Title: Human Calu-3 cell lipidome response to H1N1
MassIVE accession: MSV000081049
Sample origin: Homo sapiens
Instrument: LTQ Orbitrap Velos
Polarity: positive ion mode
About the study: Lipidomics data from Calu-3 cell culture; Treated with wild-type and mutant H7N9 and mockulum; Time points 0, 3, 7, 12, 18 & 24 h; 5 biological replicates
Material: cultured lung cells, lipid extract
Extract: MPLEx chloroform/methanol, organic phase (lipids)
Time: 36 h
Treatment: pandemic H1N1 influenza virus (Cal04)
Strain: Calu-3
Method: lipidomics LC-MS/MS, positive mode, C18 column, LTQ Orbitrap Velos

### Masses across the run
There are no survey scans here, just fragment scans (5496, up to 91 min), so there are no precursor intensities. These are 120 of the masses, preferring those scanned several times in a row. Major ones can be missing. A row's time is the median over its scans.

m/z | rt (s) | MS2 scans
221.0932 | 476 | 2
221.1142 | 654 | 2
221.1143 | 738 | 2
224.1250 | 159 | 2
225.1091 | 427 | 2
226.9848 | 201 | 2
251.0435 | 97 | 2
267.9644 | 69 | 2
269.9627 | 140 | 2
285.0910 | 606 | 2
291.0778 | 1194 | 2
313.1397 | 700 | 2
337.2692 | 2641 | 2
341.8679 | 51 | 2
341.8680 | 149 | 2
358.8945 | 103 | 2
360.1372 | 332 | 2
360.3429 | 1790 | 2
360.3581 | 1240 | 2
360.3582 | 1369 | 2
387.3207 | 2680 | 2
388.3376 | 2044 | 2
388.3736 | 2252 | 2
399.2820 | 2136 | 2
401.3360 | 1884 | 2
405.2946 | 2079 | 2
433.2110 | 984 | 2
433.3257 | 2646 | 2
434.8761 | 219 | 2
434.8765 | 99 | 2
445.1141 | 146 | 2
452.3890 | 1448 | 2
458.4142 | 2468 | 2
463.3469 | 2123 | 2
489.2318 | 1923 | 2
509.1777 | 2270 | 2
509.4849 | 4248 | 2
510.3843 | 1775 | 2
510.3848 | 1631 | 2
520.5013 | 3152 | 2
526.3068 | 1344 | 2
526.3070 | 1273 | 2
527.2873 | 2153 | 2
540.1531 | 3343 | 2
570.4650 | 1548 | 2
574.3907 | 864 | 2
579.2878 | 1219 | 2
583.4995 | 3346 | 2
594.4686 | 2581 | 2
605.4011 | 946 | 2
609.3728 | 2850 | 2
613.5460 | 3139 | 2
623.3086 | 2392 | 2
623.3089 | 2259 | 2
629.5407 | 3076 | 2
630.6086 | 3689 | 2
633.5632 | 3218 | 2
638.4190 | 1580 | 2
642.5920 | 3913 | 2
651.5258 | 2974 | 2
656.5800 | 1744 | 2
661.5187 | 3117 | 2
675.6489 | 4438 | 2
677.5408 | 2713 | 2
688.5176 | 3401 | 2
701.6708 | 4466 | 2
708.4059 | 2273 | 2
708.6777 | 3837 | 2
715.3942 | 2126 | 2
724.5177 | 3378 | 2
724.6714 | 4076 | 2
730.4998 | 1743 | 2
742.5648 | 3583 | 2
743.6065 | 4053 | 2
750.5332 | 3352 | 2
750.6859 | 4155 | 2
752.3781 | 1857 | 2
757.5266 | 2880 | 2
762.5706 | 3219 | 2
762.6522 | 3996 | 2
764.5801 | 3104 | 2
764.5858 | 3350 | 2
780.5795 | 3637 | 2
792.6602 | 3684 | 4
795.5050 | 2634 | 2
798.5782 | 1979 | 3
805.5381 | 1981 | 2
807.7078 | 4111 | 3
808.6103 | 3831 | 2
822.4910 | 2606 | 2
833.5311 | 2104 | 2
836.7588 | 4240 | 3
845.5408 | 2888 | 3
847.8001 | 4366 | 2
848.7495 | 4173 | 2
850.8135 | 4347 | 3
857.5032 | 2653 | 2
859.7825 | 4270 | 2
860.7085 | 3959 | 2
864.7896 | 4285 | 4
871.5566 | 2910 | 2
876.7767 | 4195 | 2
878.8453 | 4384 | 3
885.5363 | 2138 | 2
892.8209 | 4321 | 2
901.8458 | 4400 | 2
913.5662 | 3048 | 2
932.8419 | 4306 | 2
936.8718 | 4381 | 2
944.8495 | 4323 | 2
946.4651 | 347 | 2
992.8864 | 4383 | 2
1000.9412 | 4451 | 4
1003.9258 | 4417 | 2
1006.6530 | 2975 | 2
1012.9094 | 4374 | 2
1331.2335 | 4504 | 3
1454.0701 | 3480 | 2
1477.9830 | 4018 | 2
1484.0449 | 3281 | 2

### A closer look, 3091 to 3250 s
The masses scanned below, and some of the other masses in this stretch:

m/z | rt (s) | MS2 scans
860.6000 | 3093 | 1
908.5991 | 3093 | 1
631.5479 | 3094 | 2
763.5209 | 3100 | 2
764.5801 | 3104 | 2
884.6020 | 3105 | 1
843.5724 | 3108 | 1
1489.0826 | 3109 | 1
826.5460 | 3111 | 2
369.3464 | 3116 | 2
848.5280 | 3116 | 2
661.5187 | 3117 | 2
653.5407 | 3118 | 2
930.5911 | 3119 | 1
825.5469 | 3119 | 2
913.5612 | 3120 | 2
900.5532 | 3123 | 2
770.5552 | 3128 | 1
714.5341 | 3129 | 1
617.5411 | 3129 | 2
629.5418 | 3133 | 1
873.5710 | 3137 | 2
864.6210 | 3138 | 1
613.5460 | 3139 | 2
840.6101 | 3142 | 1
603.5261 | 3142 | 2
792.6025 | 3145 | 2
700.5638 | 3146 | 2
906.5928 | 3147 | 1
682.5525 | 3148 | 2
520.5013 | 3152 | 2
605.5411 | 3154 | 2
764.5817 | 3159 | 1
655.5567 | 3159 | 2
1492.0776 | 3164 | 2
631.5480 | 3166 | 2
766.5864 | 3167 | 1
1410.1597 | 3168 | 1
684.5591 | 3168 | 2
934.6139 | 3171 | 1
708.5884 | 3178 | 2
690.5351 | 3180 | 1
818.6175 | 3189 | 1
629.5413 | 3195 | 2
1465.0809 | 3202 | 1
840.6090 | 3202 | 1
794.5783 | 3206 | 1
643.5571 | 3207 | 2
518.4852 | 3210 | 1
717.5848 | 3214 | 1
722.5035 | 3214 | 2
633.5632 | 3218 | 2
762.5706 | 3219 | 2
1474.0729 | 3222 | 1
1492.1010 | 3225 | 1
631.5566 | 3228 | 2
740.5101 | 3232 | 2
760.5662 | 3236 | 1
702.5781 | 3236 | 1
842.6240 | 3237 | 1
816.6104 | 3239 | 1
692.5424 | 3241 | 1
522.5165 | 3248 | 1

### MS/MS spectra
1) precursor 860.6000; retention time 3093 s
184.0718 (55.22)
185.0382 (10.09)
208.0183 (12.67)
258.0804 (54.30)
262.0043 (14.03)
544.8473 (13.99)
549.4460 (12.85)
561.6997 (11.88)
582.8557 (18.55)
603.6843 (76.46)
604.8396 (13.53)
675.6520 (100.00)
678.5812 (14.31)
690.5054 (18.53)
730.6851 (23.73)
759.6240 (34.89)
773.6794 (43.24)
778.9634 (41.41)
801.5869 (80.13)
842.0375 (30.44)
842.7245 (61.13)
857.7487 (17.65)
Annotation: Tentative composition C46H87NO11P+.

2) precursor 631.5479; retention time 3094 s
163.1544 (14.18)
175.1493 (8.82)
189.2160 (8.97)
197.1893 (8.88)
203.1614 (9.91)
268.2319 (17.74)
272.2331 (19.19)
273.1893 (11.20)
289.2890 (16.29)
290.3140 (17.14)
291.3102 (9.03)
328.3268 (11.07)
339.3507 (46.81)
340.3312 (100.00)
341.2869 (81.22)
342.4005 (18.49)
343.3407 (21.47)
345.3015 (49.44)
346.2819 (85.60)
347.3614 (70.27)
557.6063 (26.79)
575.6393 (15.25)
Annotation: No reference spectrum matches. No formula scored well. Small ions: 163.1544 C6H19N4O+.

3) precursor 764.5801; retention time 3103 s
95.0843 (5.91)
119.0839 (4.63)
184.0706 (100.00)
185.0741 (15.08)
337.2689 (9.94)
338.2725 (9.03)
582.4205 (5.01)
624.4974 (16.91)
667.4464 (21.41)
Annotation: Tentative composition C41H83NO9P+. This scan alone may not settle the call.

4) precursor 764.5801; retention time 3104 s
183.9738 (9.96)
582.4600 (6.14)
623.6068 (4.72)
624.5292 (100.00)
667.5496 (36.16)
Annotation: Probably PS O-35:0, C41H82NO9P, as [M+H]+. This scan alone may not settle the call. Confidence 0.71.
Peak assignments:
624.5292 = C34H75NO6P+

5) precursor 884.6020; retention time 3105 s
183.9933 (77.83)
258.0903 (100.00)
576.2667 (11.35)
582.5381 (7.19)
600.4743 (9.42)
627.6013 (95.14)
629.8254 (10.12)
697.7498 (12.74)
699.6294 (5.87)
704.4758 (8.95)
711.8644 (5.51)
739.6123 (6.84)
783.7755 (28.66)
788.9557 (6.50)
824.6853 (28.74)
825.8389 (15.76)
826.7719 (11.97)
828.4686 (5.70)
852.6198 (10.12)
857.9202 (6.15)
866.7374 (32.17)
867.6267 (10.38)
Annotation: Tentative composition C48H87NO11P+. This scan alone may not settle the call.

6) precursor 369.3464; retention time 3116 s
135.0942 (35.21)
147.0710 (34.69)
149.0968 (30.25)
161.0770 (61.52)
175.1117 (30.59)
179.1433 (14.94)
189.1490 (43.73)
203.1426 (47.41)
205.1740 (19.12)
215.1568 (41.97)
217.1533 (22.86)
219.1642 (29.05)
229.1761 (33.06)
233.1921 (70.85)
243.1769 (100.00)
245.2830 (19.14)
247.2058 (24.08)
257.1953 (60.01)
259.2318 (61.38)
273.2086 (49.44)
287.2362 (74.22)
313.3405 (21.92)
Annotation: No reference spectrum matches. No formula scored well. Small ions: 149.0968 C10H13O+.

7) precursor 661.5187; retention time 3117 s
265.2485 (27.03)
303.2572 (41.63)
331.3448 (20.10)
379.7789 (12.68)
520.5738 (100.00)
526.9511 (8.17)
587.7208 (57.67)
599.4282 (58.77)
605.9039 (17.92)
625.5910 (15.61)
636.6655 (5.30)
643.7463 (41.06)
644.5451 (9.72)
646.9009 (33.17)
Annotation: Reads as inorganic or metal-containing ion. Confidence 0.65.

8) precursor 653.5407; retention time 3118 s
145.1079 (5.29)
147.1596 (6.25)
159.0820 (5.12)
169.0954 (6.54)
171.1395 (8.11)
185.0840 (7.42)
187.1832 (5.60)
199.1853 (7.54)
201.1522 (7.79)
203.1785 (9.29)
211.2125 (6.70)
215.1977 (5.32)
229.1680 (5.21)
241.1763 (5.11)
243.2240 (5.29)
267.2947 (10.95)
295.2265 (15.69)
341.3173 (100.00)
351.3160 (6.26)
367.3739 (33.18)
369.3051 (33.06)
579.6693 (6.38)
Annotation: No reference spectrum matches. No formula scored well. Small ions: 147.1596 C6H19N4+, 145.1079 C5H13N4O+.

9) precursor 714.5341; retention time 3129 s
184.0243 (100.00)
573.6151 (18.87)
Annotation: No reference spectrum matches. Tentative formulas, best first: C43H72NO7+ 0.08.

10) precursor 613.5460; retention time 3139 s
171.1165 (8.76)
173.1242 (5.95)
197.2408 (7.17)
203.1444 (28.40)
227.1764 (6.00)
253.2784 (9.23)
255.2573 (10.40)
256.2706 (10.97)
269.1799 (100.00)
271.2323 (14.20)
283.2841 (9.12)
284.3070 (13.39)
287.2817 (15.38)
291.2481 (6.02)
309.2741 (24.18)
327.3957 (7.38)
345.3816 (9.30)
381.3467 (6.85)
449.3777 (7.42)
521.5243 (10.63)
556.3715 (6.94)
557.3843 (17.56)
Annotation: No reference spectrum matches. No formula scored well. Small ions: 171.1165 C13H15+.

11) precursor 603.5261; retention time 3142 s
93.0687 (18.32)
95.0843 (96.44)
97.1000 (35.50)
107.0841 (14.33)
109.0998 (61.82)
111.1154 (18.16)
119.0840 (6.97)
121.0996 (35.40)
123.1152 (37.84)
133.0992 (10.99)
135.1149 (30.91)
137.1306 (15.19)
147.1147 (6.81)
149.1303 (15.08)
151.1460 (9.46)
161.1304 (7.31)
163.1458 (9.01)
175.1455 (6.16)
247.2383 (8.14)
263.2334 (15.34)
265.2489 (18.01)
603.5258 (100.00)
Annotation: Tentative composition C39H69O4+. What was isolated is the M+2 isotope of that ion.

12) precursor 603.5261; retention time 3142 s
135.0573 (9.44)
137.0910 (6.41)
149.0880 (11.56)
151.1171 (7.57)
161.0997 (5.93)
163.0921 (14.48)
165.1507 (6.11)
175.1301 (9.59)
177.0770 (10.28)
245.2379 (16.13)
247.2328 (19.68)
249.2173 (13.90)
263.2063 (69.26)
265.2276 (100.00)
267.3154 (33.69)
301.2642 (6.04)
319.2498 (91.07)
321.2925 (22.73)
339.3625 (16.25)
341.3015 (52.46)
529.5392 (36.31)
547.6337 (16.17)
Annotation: Tentative composition C39H69O4+. What was isolated is the M+2 isotope of that ion.

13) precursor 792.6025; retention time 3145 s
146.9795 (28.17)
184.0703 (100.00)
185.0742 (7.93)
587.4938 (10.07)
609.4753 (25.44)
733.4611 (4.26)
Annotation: Tentative composition C43H85NO9P+. What was isolated is the M+2 isotope of that ion.

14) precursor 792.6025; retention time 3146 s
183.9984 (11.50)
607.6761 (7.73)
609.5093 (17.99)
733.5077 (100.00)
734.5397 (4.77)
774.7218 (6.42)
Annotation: Tentative composition C43H85NO9P+. What was isolated is the M+2 isotope of that ion.

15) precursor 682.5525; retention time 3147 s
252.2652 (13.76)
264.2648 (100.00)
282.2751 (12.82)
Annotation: Reads as inorganic or metal-containing ion. This scan alone may not settle the call. Confidence 0.78.

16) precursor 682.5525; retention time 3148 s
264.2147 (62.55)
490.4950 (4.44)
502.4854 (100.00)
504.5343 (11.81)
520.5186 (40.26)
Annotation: Reads as inorganic or metal-containing ion. This scan alone may not settle the call. Confidence 0.78.

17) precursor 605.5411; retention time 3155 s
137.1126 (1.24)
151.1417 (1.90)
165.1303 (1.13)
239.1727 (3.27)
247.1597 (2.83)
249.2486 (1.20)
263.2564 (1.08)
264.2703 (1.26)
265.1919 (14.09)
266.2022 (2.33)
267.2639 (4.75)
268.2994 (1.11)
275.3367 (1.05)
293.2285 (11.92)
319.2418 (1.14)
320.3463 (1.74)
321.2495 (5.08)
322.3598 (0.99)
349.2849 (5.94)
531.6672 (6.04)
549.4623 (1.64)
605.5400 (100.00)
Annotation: Tentative composition C39H71O4+. What was isolated is the M+2 isotope of that ion.

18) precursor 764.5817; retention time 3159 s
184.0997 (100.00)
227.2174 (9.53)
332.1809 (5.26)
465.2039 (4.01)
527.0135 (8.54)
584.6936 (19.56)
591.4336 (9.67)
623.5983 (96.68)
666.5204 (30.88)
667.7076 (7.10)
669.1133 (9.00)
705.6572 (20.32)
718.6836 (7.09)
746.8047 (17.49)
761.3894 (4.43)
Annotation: Tentative composition C41H83NO9P+. This scan alone may not settle the call.

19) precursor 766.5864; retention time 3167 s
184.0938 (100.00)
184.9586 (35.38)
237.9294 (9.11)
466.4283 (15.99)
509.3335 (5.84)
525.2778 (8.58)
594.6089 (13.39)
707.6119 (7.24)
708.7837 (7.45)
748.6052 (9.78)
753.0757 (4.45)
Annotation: Tentative composition C41H83NO9P+. What was isolated is the M+2 isotope of that ion.

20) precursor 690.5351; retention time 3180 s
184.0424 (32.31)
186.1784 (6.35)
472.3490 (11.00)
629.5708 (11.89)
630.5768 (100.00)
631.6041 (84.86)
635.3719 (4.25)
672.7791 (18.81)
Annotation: Reads as inorganic or metal-containing ion. Confidence 0.65.

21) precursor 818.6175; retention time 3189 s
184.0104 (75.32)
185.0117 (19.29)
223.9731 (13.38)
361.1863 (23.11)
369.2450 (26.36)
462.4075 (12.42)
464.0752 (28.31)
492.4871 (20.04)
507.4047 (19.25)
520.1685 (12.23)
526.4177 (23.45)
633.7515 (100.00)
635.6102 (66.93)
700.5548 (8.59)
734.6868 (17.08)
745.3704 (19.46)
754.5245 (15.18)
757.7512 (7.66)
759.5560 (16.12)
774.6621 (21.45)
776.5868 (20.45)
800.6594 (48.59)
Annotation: Tentative composition C45H87NO9P+. What was isolated is the M+2 isotope of that ion.

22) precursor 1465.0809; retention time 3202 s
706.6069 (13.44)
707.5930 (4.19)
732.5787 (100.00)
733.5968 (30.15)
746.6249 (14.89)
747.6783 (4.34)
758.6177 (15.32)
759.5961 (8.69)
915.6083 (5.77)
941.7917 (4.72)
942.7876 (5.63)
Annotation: Tentative composition C82H152N3O14P2+. This ion alone may not settle the call. Some main peaks are unassigned, so the spectrum may be mixed.

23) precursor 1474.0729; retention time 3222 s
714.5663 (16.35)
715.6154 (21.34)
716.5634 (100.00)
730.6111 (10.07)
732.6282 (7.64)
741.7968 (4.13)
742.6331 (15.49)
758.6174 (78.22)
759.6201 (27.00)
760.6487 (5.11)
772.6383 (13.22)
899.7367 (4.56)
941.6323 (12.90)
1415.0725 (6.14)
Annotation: Tentative composition C80H156NaO17P2+. Some main peaks are unassigned, so the spectrum may be mixed.

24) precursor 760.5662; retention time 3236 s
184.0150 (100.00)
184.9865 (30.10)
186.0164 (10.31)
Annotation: A weak lead: PC 34:2, C42H80NO8P, [M+H]+. What was isolated is the M+2 isotope of that ion. Confidence 0.50.

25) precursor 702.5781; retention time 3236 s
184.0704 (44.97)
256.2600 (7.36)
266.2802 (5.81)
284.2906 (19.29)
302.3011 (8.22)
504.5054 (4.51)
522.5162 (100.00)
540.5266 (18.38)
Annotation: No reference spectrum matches. No formula scored well. Precursor loses C6H10O5 to 540.5266, C6H12O6 to 522.5162.

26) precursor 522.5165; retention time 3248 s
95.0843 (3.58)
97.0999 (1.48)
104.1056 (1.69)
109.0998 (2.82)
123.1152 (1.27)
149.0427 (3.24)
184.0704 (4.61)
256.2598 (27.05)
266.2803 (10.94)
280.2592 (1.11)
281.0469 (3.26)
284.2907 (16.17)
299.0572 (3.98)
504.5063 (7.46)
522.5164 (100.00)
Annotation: Tentative composition C34H66NO2+. What was isolated is the M+2 isotope of that ion.

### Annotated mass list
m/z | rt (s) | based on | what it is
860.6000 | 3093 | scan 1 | tentatively C46H87NO11P+
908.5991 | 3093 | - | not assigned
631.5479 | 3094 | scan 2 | not assigned
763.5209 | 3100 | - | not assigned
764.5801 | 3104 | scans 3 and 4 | likely PS O-35:0, C41H82NO9P [M+H]+
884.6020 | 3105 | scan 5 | tentatively C48H87NO11P+
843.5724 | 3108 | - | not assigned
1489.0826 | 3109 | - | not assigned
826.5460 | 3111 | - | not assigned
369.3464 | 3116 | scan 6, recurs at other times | not assigned (perhaps background, or a peak's tail)
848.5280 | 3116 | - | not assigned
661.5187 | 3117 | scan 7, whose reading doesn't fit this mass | not assigned
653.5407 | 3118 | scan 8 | not assigned
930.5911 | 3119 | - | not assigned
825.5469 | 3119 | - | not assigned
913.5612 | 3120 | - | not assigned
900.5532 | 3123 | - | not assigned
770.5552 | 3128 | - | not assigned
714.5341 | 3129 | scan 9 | not assigned
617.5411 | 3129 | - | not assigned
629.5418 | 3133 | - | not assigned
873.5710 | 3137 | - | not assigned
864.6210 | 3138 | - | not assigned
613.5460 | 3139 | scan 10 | not assigned
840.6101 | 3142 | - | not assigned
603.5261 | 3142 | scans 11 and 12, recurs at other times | perhaps an isotope peak of C39H69O4+ (perhaps background, or a peak's tail)
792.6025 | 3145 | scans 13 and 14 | perhaps an isotope peak of C43H85NO9P+
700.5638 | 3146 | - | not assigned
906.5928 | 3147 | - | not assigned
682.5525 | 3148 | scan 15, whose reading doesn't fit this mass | not assigned
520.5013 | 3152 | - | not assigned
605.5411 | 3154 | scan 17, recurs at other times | perhaps an isotope peak of C39H71O4+ (perhaps background, or a peak's tail)
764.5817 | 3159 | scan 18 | tentatively C41H83NO9P+
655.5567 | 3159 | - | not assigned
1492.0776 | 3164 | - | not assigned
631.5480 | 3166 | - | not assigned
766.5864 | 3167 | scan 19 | perhaps an isotope peak of C41H83NO9P+
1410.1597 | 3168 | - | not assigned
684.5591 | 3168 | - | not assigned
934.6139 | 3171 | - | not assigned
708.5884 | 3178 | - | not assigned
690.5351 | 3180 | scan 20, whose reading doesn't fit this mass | not assigned
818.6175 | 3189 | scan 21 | perhaps an isotope peak of C45H87NO9P+
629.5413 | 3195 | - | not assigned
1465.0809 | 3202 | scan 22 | tentatively C82H152N3O14P2+ (the spectrum may be mixed)
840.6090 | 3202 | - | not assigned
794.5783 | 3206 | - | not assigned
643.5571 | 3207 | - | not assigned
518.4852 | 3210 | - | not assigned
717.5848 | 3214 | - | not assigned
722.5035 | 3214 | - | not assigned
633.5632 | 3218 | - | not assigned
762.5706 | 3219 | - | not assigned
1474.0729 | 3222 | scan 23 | tentatively C80H156NaO17P2+ (the spectrum may be mixed)
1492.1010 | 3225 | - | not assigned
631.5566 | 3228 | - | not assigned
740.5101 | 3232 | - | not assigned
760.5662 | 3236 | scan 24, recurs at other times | perhaps an isotope peak of C42H81NO8P+ (perhaps background, or a peak's tail)
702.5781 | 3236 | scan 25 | not assigned
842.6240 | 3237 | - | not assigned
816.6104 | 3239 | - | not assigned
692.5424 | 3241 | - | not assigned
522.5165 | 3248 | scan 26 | perhaps an isotope peak of C34H66NO2+